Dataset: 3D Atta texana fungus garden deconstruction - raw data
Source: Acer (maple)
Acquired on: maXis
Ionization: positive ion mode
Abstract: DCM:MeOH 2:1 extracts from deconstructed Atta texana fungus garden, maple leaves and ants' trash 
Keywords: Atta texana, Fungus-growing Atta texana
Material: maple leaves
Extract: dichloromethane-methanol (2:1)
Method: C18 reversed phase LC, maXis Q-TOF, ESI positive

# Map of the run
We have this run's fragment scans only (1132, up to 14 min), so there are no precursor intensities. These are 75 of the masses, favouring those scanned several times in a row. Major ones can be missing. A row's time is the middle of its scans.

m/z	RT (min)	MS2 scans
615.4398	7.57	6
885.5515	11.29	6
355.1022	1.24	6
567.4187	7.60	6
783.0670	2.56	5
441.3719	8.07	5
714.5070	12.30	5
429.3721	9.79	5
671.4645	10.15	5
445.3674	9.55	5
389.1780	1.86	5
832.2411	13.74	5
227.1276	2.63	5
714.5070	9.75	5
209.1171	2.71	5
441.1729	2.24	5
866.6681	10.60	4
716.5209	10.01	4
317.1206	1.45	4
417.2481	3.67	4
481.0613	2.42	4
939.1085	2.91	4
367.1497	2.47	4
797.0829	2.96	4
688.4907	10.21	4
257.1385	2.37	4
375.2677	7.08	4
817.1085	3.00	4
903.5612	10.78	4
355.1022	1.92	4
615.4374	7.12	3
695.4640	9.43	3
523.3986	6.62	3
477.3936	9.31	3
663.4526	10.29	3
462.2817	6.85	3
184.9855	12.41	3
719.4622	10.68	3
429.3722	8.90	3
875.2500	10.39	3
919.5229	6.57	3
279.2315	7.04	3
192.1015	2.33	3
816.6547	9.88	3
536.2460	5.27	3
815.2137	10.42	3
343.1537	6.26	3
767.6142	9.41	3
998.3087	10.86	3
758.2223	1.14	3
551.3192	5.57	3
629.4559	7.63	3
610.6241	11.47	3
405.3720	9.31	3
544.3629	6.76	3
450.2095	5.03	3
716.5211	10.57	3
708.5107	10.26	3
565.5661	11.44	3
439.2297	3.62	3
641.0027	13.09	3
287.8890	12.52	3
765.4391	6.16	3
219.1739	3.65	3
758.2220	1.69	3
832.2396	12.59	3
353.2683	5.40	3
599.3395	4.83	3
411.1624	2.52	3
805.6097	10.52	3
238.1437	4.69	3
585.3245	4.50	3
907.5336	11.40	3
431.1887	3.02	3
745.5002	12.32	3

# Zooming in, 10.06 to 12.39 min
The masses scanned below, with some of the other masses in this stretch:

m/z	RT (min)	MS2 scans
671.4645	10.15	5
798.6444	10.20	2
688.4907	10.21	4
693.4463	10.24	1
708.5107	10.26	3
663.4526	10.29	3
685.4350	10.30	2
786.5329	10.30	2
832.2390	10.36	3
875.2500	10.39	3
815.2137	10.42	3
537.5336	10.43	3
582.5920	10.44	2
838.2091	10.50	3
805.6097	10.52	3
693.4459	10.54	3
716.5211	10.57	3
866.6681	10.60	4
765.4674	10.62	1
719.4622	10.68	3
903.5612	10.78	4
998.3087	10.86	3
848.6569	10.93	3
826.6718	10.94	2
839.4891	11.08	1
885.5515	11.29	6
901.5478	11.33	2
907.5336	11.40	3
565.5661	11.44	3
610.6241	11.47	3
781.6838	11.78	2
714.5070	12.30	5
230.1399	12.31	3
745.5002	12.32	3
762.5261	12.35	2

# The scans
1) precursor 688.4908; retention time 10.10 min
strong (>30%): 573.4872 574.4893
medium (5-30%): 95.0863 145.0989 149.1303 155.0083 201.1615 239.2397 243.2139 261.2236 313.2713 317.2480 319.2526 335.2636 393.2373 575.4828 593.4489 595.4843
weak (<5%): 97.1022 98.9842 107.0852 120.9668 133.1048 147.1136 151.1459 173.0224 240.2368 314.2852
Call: Ion formula C37H71NO8P+; adduct and structure open. Likely class: Glycerophospholipids.
Fragment ions:
95.0863: C7H11+
107.0852: C8H11+
314.2852: C22H36N+
317.2480: C21H33O2+
595.4843: C36H68O4P+ loss of CH3NO4

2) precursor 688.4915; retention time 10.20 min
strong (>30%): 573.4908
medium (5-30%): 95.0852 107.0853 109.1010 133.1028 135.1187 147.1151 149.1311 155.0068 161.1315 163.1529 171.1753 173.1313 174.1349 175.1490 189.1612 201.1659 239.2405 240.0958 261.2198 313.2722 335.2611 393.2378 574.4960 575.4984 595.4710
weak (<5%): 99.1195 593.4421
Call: Ion formula C37H71NO8P+; adduct and structure open. Likely class: Glycerophospholipids.
Fragment ions:
95.0852: C7H11+
107.0853: C8H11+
109.1010: C8H13+
161.1315: C12H17+
175.1490: C13H19+
261.2198: C18H29O+
313.2722: C19H37O3+
393.2378: C19H38O6P+
595.4710: C32H68O7P+ loss of C5H3NO

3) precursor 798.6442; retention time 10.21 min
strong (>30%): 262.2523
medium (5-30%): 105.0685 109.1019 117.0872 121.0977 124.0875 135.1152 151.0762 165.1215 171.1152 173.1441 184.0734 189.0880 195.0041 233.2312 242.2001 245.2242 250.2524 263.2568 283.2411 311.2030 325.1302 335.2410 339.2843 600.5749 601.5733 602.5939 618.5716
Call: Ion C46H88NO9+, likely [M+H]+ of C46H87NO9; structure open. Likely class: Sphingolipids.
Fragment ions:
109.1019: C8H13+
151.0762: C9H11O2+
250.2524: C17H32N+
262.2523: C18H32N+
283.2411: C21H31+
335.2410: C17H35O6+
618.5716: C44H74O+•

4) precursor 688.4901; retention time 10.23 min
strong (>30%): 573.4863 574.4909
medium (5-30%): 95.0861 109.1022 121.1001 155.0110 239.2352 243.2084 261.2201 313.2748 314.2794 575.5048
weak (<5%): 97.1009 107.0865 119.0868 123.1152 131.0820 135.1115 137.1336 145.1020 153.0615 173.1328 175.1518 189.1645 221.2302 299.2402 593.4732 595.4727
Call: Ion formula C37H71NO8P+; adduct and structure open. Likely class: Glycerophospholipids.
Fragment ions:
95.0861: C7H11+
155.0110: C3H8O5P+
173.1328: C13H17+
261.2201: C18H29O+
313.2748: C19H37O3+

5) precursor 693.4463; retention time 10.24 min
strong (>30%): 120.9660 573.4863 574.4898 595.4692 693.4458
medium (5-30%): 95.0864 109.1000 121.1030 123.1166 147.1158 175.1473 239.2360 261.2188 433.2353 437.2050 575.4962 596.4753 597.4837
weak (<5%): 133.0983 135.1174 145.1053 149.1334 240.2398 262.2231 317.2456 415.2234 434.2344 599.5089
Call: Lipid PA 34:3 (C37H67O8P, [M+Na]+); chains and positions are not fixed.
Fragment ions:
95.0864: C7H11+
123.1166: C9H15+
135.1174: C10H15+
147.1158: C11H15+
175.1473: C13H19+
239.2360: C16H31O+
261.2188: C16H30NaO+
433.2353: C21H38O7P+
437.2050: C21H35NaO6P+
573.4863: C35H66NaO4+
595.4692: C37H64NaO4+ loss of H3PO4
597.4837: C37H66NaO4+ loss of HO4P
693.4458: precursor

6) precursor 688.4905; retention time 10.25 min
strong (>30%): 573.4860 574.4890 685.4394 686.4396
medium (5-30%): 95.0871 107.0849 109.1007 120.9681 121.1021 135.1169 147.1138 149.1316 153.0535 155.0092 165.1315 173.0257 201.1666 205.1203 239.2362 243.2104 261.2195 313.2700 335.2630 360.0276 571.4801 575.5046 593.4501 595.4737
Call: Ion formula C37H71NO8P+; adduct and structure open.

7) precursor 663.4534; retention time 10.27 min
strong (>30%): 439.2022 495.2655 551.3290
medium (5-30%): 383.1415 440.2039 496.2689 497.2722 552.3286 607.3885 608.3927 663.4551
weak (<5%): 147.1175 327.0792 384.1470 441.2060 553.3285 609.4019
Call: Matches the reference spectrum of Tris(2,4-di-tert-butylphenyl)phosphate. Formula C42H63O4P, ion [M+H]+, structure c1cc(OP(=O)(Oc2ccc(C(C)(C)C)cc2C(C)(C)C)Oc2ccc(C(C)(C)C)cc2C(C)(C)C)c(C(C)(C)C)cc1C(C)(C)C. Class: Organic acids and derivatives / Organic phosphoric acids and derivatives.
Fragment ions:
383.1415: C22H24O4P+
439.2022: C26H32O4P+
495.2655: C30H40O4P+
551.3290: C34H48O4P+
607.3885: C38H56O4P+ loss of C4H8
663.4551: precursor

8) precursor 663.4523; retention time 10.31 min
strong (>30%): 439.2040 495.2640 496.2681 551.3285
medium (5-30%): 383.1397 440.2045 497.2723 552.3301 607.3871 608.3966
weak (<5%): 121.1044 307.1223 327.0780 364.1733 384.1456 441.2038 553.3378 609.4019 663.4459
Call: Putatively Tris(2,4-di-tert-butylphenyl)phosphate (C42H63O4P, [M+H]+): CC(C)(C)c1ccc(OP(=O)(Oc2ccc(C(C)(C)C)cc2C(C)(C)C)Oc2ccc(C(C)(C)C)cc2C(C)(C)C)c(C(C)(C)C)c1. Class: Organic phosphoric acids and derivatives.
Fragment ions:
327.0780: C18H16O4P+
383.1397: C22H24O4P+
439.2040: C26H32O4P+
495.2640: C30H40O4P+
551.3285: C34H48O4P+
663.4459: precursor

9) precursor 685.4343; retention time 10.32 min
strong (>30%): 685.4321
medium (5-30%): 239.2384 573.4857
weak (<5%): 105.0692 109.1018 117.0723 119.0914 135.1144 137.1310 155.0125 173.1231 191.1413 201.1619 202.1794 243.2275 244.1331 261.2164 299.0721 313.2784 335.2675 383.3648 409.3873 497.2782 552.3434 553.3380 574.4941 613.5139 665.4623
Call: Appears at about the same time as scan 7, and the two masses fit one molecule, C42H63O4P, as [M+H]+ there and [M+Na]+ here. The ion is then C42H63NaO4P+.

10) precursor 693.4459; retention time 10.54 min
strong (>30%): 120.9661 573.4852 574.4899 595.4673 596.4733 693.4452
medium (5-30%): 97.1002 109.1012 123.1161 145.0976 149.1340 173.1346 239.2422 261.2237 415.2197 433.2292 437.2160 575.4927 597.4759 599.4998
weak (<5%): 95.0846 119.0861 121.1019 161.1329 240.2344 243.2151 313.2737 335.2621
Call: Lipid PA 34:3 (C37H67O8P, [M+Na]+); chains and positions are not fixed.
Fragment ions:
95.0846: C7H11+
97.1002: C7H13+
109.1012: C8H13+
119.0861: C9H11+
121.1019: C9H13+
123.1161: C9H15+
161.1329: C12H17+
313.2737: C19H37O3+
415.2197: C19H37NaO6P+
573.4852: C35H66NaO4+
595.4673: C37H64NaO4+ loss of H3PO4
693.4452: precursor

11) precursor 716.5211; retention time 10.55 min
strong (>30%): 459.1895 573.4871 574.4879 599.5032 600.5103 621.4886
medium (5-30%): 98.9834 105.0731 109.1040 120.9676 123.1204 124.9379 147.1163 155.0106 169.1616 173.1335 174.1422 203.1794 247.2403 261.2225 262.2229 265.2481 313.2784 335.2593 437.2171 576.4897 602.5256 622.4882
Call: Ion formula C39H75NO8P+; adduct and structure open. Likely class: Glycerophospholipids.
Fragment ions:
98.9834: H4O4P+
120.9676: C2H2O4P+
147.1163: C11H15+
155.0106: C3H8O5P+
203.1794: C15H23+
261.2225: C18H29O+
335.2593: C21H35O3+
573.4871: C37H65O4+
600.5103: C35H71NO4P+
602.5256: C35H73NO4P+
621.4886: C37H68NO4P+•

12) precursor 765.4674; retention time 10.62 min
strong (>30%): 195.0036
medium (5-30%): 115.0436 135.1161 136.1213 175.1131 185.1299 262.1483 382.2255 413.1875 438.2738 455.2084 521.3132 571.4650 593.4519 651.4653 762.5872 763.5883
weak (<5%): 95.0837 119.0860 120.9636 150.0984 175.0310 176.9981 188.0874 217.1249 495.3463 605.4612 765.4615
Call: Ion C40H71NaO10P+, likely [M+Na]+ of C40H71O10P; structure open. Likely class: Glycerophospholipids.
Fragment ions:
119.0860: C9H11+
135.1161: C10H15+
195.0036: C3H9NaO6P+
765.4615: precursor

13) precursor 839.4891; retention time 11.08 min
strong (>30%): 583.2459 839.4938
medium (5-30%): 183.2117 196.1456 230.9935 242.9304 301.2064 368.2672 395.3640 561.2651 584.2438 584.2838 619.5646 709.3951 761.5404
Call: Tentative composition C46H72NaO12+.

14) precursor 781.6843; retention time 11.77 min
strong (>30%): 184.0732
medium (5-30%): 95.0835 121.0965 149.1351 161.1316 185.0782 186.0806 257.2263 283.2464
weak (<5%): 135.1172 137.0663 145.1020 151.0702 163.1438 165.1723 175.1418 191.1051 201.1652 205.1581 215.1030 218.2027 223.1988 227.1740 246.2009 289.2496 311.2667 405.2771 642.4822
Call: Fragments with one fitting formula: 161.1316 C12H17+, 121.0965 C4H13N2O2+.

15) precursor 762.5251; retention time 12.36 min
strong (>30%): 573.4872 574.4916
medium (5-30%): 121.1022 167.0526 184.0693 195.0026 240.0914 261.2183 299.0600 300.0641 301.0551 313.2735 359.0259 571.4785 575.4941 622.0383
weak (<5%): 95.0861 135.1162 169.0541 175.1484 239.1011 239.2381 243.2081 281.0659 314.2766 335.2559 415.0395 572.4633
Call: Level 3: PG 34:3 | C40H73O10P | [M+NH4]+. Only the total of carbons and double bonds is known.
Fragment ions:
95.0861: C7H11+
175.1484: C13H19+
239.2381: C16H31O+
313.2735: C19H37O3+
573.4872: C37H65O4+

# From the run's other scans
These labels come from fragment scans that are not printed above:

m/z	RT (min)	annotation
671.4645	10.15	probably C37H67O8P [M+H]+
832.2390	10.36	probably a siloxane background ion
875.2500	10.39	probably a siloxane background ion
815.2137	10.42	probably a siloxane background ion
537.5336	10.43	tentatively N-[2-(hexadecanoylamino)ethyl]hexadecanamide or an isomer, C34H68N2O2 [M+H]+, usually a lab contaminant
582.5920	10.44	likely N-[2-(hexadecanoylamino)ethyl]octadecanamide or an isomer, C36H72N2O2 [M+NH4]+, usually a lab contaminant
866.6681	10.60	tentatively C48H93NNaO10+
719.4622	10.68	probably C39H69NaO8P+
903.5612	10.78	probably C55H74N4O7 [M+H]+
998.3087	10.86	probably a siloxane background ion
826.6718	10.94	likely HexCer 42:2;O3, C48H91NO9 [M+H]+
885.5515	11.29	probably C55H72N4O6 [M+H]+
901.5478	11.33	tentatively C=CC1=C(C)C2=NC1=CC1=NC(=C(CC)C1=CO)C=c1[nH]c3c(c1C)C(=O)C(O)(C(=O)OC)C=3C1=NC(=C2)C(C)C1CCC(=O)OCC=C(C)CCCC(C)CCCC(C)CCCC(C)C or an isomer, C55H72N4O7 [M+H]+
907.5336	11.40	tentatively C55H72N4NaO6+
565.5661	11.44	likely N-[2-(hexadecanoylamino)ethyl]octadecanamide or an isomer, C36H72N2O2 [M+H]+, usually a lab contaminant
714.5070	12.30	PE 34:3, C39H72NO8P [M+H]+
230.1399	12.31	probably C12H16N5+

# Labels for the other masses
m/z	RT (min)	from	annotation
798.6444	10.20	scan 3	probably C46H87NO9 [M+H]+
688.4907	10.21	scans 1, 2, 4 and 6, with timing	probably [M+NH4]+ of the molecule that gives 671.4645 (C37H67O8P)
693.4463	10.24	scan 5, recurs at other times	PA 34:3, C37H67O8P [M+Na]+ (perhaps background, or a peak's tail)
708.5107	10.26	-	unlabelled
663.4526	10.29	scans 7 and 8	putatively Tris(2,4-di-tert-butylphenyl)phosphate, C42H63O4P [M+H]+, usually a lab contaminant
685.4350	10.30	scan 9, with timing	probably [M+Na]+ of the molecule that gives 663.4526 (putatively Tris(2,4-di-tert-butylphenyl)phosphate), usually a lab contaminant
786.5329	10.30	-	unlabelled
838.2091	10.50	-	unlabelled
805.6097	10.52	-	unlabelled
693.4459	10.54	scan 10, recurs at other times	PA 34:3, C37H67O8P [M+Na]+ (perhaps background, or a peak's tail)
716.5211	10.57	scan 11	C39H75NO8P+
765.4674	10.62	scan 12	probably C40H71O10P [M+Na]+
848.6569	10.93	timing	probably [M+Na]+ of the molecule that gives 826.6718 (likely HexCer 42:2;O3)
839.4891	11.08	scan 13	tentatively C46H72NaO12+
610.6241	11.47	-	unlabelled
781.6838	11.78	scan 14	unlabelled
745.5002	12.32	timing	probably [M+H]+ of the molecule that gives 762.5261 (PG 34:3 or its isomer BMP)
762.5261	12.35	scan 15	PG 34:3 or its isomer BMP, C40H73O10P [M+NH4]+

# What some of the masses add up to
- At 10.15 min, 2 masses probably come from one molecule, C37H67O8P: 671.4645 [M+H]+ and 688.4907 [M+NH4]+.
- At 10.29 min, 2 masses probably come from one molecule, putatively Tris(2,4-di-tert-butylphenyl)phosphate (C42H63O4P), usually a lab contaminant: 663.4526 [M+H]+ and 685.4350 [M+Na]+.
- At 10.94 min, 2 masses probably come from one molecule, likely HexCer 42:2;O3 (C48H91NO9): 826.6718 [M+H]+ and 848.6569 [M+Na]+.
- At 12.35 min, 2 masses probably come from one molecule, PG 34:3 or its isomer BMP (C40H73O10P): 762.5261 [M+NH4]+ and 745.5002 [M+H]+.